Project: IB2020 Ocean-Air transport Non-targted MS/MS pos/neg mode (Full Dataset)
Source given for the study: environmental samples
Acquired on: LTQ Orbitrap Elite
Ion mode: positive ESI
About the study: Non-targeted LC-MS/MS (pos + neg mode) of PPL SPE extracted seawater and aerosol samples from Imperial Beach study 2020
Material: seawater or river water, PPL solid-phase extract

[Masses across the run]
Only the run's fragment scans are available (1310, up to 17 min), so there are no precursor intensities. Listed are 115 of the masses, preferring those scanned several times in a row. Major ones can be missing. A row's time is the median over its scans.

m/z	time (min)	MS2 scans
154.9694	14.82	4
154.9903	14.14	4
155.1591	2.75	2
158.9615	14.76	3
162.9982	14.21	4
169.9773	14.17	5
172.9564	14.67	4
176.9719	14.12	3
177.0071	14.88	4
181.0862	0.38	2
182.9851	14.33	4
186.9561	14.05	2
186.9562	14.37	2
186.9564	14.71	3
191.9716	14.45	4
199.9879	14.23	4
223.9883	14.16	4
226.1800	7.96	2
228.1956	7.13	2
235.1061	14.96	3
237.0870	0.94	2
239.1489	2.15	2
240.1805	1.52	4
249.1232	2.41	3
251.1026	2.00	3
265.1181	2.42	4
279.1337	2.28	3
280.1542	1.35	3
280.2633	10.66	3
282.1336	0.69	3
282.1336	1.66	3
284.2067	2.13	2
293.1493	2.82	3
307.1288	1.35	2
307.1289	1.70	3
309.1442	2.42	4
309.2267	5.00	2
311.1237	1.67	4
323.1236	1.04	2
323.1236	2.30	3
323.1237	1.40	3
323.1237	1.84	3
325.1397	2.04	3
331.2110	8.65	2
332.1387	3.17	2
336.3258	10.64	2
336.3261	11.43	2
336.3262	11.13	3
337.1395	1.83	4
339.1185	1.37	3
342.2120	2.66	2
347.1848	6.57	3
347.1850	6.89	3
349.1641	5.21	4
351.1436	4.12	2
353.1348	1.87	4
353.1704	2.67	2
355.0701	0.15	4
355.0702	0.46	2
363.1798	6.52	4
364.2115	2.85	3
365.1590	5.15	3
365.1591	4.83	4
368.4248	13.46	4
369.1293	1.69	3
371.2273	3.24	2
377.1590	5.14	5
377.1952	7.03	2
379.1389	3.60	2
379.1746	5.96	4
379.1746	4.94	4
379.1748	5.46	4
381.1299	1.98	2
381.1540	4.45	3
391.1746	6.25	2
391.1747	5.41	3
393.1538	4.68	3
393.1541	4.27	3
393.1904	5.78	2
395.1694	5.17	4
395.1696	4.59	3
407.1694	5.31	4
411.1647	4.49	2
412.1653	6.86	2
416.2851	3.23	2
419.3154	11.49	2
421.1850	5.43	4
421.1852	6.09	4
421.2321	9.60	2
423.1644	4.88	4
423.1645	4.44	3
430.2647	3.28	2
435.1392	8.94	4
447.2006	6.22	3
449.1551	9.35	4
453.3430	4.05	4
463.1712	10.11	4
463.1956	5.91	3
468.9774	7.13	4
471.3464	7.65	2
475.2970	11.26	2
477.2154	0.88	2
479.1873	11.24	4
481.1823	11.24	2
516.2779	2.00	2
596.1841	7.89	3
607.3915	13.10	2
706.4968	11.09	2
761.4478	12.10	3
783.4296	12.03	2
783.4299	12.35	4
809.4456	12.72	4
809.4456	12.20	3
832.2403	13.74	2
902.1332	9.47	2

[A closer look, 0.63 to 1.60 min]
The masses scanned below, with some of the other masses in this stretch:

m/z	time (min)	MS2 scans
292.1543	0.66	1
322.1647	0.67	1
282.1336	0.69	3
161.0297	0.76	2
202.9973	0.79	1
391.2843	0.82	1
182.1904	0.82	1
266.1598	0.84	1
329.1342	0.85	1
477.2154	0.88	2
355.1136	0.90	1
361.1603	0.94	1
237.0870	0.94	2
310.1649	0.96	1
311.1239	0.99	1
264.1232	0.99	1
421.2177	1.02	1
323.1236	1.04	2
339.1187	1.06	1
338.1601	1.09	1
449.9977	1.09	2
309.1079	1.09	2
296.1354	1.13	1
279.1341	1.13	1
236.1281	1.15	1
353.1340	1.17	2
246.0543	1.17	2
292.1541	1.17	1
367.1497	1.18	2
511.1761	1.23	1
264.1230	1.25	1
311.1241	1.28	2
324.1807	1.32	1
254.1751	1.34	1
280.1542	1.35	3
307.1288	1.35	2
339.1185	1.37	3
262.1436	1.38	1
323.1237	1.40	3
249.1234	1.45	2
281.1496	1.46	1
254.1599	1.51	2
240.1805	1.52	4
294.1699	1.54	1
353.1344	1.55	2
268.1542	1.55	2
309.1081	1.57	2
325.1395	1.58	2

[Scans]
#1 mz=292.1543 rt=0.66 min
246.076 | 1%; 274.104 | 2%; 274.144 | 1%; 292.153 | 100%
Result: Ion formula probably C16H22NO4+. This scan alone may not settle the call.

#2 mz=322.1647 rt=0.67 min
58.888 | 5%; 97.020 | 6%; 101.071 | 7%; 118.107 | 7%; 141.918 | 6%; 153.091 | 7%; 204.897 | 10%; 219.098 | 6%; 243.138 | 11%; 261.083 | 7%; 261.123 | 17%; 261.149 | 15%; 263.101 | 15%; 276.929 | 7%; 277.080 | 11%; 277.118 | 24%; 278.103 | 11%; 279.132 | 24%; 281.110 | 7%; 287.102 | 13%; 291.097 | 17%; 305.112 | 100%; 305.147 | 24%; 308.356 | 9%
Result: Ion formula probably C17H24NO5+. This ion alone may not settle the call. Some main peaks are unassigned, so the spectrum may be mixed.

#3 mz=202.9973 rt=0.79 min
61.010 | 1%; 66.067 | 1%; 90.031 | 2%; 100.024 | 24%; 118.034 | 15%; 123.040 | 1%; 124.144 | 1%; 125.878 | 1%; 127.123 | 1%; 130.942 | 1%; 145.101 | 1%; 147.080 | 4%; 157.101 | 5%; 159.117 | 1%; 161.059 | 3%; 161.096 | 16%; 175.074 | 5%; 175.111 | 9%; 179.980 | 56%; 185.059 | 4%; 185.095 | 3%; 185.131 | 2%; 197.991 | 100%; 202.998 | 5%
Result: Reads as magnesium adduct ion (MgC4H7N2O4S+).

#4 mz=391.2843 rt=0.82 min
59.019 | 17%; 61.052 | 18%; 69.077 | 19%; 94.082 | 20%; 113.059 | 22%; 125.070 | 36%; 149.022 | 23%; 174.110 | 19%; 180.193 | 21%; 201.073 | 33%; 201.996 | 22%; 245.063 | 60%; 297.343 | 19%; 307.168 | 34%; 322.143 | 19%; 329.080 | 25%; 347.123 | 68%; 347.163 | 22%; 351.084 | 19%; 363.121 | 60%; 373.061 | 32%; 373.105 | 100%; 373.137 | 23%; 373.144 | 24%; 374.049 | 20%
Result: Ion formula probably C24H39O4+.

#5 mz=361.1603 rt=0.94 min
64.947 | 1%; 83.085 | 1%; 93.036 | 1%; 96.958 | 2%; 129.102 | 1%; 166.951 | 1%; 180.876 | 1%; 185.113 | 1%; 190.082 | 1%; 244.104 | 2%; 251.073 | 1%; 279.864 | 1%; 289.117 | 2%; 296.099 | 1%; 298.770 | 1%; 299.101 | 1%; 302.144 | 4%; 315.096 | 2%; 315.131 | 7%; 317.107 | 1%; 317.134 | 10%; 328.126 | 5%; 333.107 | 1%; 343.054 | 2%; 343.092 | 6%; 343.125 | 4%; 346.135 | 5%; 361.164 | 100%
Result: Small ions: 129.102 C6H13N2O+, 83.085 C6H11+. No confident formula. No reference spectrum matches.

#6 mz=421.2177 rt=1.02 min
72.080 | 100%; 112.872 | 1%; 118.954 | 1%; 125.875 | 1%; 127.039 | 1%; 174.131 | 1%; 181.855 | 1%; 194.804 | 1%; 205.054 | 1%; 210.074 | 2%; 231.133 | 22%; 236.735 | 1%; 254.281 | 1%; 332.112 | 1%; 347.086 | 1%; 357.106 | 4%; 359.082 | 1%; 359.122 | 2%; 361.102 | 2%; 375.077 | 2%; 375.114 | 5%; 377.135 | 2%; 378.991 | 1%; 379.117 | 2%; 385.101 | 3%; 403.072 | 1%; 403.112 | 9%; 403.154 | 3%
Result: Small ions: 72.080 C4H10N+. Tentative formulas, best first: C18H33N2O9+, score 0.09. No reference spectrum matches.

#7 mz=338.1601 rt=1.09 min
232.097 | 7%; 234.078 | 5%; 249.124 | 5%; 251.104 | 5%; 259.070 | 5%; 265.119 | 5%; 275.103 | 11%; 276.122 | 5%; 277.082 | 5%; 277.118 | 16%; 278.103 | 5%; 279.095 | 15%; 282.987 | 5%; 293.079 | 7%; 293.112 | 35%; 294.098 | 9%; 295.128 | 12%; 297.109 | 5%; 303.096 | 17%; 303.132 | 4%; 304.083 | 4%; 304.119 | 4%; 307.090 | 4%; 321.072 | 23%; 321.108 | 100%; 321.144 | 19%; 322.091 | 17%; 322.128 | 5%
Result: Reads as metal adduct ion.

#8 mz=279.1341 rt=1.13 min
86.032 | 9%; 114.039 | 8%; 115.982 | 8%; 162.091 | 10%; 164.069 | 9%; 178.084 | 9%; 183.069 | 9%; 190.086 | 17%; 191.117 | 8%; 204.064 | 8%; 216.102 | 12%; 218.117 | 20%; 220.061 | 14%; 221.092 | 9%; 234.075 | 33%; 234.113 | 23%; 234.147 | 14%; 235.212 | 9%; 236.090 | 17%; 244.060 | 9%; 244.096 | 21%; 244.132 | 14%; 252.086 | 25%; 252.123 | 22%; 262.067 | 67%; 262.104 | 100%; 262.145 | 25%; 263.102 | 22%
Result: Mass differences fit HCN to 252.123, H2O + NH3 to 244.096, CH3NO to 234.113, C2H7N to 234.075. No confident formula. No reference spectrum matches.

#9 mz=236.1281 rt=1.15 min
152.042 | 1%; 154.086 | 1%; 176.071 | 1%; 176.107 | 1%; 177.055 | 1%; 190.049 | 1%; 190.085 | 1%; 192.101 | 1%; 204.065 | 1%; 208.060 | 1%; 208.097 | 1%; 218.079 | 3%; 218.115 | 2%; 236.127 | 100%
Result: Mass differences fit C2H4 to 208.097, C2H6O to 190.085, C3H9N to 177.055, C2H4O2 to 176.107. Ion formula probably C13H18NO3+.

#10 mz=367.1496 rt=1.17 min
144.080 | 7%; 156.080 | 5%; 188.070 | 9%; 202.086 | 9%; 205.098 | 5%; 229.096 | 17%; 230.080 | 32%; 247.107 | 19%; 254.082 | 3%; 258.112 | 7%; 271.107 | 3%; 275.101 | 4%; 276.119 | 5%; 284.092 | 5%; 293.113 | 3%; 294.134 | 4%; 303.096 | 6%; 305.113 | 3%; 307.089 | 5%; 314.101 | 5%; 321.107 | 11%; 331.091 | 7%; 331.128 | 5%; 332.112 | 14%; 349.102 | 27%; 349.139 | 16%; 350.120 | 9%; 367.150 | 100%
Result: Mass differences fit H2O + NH3 to 332.112, 2 H2O to 331.128, C2H6O to 321.107. [M+H]+ of C17H22N2O7; best candidate, uncertain: Tryptophan 2-C-mannoside, NC(Cc1c(C2OC(CO)C(O)C(O)C2O)[nH]c2ccccc12)C(=O)O.
Possible structures for C17H22N2O7 [M+H]+ (probability): Tryptophan 2-C-mannoside, NC(Cc1c(C2OC(CO)C(O)C(O)C2O)[nH]c2ccccc12)C(=O)O, p=0.59 | O=C(O)C1Cc2c([nH]c3ccccc23)C(C(O)C(O)C(O)C(O)CO)N1, p=0.10 | 1-beta-D-Glucopyranosyl-L-tryptophan, NC(Cc1cn(C2OC(CO)C(O)C(O)C2O)c2ccccc12)C(=O)O, p=0.06 | other, p=0.25

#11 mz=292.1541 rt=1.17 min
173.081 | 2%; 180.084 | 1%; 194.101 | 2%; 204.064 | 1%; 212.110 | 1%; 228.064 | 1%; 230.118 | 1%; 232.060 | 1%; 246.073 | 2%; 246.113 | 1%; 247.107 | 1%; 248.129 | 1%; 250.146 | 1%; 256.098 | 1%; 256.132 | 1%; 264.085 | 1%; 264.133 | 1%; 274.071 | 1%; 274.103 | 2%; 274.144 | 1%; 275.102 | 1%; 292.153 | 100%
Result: Mass differences fit 2 H2O to 256.132. Ion formula probably C16H22NO4+. This ion alone may not settle the call.

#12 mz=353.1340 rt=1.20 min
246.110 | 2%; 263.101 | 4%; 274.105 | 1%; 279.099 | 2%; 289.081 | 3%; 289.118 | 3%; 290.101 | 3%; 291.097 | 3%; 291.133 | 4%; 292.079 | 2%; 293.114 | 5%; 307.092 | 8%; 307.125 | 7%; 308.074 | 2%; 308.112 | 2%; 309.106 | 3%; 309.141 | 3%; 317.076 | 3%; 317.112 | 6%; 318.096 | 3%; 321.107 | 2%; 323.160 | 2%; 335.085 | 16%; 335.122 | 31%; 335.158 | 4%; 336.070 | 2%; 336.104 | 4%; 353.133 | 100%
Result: Mass differences fit H2O to 335.122, 2 H2O to 317.112, C2H6O to 307.092, CH2O2 + H2O to 289.118. Ion formula probably C16H21N2O7+.

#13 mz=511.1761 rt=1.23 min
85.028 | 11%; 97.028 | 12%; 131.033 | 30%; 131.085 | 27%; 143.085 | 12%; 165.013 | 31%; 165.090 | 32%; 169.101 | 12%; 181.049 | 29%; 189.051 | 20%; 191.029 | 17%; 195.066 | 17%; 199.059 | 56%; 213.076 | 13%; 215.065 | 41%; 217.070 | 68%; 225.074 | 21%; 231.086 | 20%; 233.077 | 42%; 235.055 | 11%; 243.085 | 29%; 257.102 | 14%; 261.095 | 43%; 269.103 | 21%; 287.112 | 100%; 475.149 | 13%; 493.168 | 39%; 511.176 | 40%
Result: Small ions: 169.101 C13H13+, 165.090 C10H13O2+, 131.085 C10H11+, 131.033 C5H7O4+, 97.028 C5H5O2+. No confident formula. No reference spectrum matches.

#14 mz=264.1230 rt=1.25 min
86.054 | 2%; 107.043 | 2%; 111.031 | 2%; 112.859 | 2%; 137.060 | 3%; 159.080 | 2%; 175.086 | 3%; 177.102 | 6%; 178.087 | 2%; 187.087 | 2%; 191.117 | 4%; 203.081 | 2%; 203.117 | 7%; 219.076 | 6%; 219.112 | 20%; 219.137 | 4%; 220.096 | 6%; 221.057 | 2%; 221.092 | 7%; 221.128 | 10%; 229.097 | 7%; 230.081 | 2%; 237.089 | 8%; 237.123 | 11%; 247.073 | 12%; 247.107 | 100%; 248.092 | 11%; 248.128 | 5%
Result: Reads as calcium adduct ion (CaC8H22N3O4+).

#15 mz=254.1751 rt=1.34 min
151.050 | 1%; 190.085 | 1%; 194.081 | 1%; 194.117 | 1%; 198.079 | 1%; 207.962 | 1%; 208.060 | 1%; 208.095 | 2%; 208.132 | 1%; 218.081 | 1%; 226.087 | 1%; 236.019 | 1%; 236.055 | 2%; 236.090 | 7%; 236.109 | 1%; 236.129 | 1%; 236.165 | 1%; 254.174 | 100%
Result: Ion formula probably C14H24NO3+. The call may need more than this one scan.

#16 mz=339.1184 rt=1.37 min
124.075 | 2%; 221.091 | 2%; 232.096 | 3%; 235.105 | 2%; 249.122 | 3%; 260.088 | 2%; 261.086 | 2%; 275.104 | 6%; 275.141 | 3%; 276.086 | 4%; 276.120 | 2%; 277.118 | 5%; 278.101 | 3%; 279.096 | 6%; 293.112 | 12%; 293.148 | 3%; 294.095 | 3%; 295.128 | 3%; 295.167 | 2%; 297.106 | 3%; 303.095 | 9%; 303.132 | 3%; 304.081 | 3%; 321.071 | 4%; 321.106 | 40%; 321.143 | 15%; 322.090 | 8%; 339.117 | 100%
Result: Mass differences fit NH3 to 322.090, H2O to 321.106, 2 H2O to 303.095, CH2O2 to 293.112. Ion C15H19N2O7+, likely [M+H]+ of C15H18N2O7; structure open.

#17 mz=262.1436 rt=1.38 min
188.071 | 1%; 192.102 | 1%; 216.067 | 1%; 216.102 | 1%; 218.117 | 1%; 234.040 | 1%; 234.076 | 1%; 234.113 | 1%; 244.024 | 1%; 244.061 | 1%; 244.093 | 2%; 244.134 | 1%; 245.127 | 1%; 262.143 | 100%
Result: Mass differences fit C2H4 to 234.113, C2H6O to 216.102. The ion is C15H20NO3+. This scan alone may not settle the call.

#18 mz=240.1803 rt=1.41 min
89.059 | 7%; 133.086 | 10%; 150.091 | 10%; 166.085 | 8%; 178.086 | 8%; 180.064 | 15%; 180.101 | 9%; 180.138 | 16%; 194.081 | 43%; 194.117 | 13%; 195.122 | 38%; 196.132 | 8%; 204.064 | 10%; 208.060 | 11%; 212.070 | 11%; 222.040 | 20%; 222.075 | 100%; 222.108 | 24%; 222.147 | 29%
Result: Mass differences fit C2H7N to 195.122. The ion is C10H26NO5+. This scan alone may not settle the call.

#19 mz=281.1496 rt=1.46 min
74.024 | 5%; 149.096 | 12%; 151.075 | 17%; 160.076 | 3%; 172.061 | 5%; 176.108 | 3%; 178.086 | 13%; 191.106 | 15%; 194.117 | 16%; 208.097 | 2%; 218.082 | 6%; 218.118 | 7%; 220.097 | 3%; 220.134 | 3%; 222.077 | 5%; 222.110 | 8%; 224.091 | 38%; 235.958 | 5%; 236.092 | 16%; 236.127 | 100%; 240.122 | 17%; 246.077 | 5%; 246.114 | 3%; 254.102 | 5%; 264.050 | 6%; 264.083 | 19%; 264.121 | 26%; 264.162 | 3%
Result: Mass differences fit NH3 to 264.121, CH3NO to 236.127, C2H7N to 236.092. Ion formula probably C14H21N2O4+. This scan alone may not settle the call.

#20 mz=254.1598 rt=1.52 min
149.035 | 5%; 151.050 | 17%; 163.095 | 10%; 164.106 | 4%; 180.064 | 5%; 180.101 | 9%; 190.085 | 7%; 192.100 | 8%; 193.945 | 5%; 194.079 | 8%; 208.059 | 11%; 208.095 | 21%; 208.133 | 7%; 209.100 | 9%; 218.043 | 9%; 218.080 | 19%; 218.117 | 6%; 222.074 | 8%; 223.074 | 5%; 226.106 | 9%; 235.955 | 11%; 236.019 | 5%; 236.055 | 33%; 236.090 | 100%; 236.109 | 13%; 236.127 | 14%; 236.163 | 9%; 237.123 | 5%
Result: The ion is C10H24NO6+. This scan alone may not settle the call.

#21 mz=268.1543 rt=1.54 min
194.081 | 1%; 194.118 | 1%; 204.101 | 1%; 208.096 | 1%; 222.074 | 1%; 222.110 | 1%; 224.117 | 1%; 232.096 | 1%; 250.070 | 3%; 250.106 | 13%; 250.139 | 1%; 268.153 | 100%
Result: The ion is C14H22NO4+. This scan alone may not settle the call.

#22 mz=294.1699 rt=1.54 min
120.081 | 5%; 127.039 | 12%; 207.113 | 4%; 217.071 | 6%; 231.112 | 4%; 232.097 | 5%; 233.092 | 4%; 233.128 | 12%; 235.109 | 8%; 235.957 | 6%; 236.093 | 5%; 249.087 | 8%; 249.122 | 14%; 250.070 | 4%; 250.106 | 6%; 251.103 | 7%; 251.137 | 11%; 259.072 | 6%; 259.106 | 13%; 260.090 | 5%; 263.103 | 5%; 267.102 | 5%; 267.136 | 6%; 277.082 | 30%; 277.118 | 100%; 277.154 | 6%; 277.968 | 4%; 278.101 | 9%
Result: Reads as metal adduct ion.

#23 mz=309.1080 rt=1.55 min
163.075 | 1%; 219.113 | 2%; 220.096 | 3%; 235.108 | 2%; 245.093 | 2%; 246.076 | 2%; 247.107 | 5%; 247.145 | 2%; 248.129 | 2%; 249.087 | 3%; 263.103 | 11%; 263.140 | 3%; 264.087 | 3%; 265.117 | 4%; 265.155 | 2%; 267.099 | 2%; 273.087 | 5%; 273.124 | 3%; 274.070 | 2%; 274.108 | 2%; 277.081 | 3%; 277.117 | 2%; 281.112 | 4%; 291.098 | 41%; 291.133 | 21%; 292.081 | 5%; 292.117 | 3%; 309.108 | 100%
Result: Mass differences fit NH3 to 292.081, H2O to 291.098, 2 H2O to 273.087, CO2 to 265.117. The ion is C14H17N2O6+.

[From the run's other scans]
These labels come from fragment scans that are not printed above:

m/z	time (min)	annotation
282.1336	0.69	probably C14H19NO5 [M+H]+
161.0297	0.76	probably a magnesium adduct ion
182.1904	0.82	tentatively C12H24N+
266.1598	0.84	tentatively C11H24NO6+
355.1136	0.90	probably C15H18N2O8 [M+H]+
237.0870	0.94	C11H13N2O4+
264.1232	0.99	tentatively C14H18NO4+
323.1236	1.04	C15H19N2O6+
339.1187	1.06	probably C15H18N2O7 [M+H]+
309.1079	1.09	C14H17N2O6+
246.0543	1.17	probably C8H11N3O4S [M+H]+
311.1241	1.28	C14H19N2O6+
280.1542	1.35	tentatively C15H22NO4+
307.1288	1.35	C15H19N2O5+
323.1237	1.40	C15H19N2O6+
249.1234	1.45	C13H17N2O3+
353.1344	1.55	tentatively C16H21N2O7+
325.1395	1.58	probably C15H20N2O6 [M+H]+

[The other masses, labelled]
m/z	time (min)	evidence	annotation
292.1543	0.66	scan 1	tentatively C16H22NO4+
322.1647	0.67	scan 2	tentatively C17H24NO5+ (the spectrum may be mixed)
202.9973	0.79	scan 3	probably a magnesium adduct ion
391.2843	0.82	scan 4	tentatively C24H39O4+
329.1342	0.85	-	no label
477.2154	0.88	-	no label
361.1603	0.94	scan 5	no label
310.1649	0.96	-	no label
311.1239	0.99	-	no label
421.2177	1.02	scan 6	no label
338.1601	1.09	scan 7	probably a metal adduct ion
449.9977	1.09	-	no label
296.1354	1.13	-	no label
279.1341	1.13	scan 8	no label
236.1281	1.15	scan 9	tentatively C13H18NO3+
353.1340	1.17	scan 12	tentatively C16H21N2O7+
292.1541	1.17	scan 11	tentatively C16H22NO4+
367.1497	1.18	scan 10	tentatively Tryptophan 2-C-mannoside, C17H22N2O7 [M+H]+
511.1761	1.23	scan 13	no label
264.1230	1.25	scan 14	probably a calcium adduct ion
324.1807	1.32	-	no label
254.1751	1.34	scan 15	tentatively C14H24NO3+
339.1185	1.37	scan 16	probably C15H18N2O7 [M+H]+
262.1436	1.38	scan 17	probably C15H20NO3+
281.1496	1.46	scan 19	tentatively C14H21N2O4+
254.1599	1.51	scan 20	probably C10H24NO6+
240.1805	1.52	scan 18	probably C10H26NO5+
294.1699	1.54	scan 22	probably a metal adduct ion
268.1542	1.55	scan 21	probably C14H22NO4+
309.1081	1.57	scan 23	probably C14H17N2O6+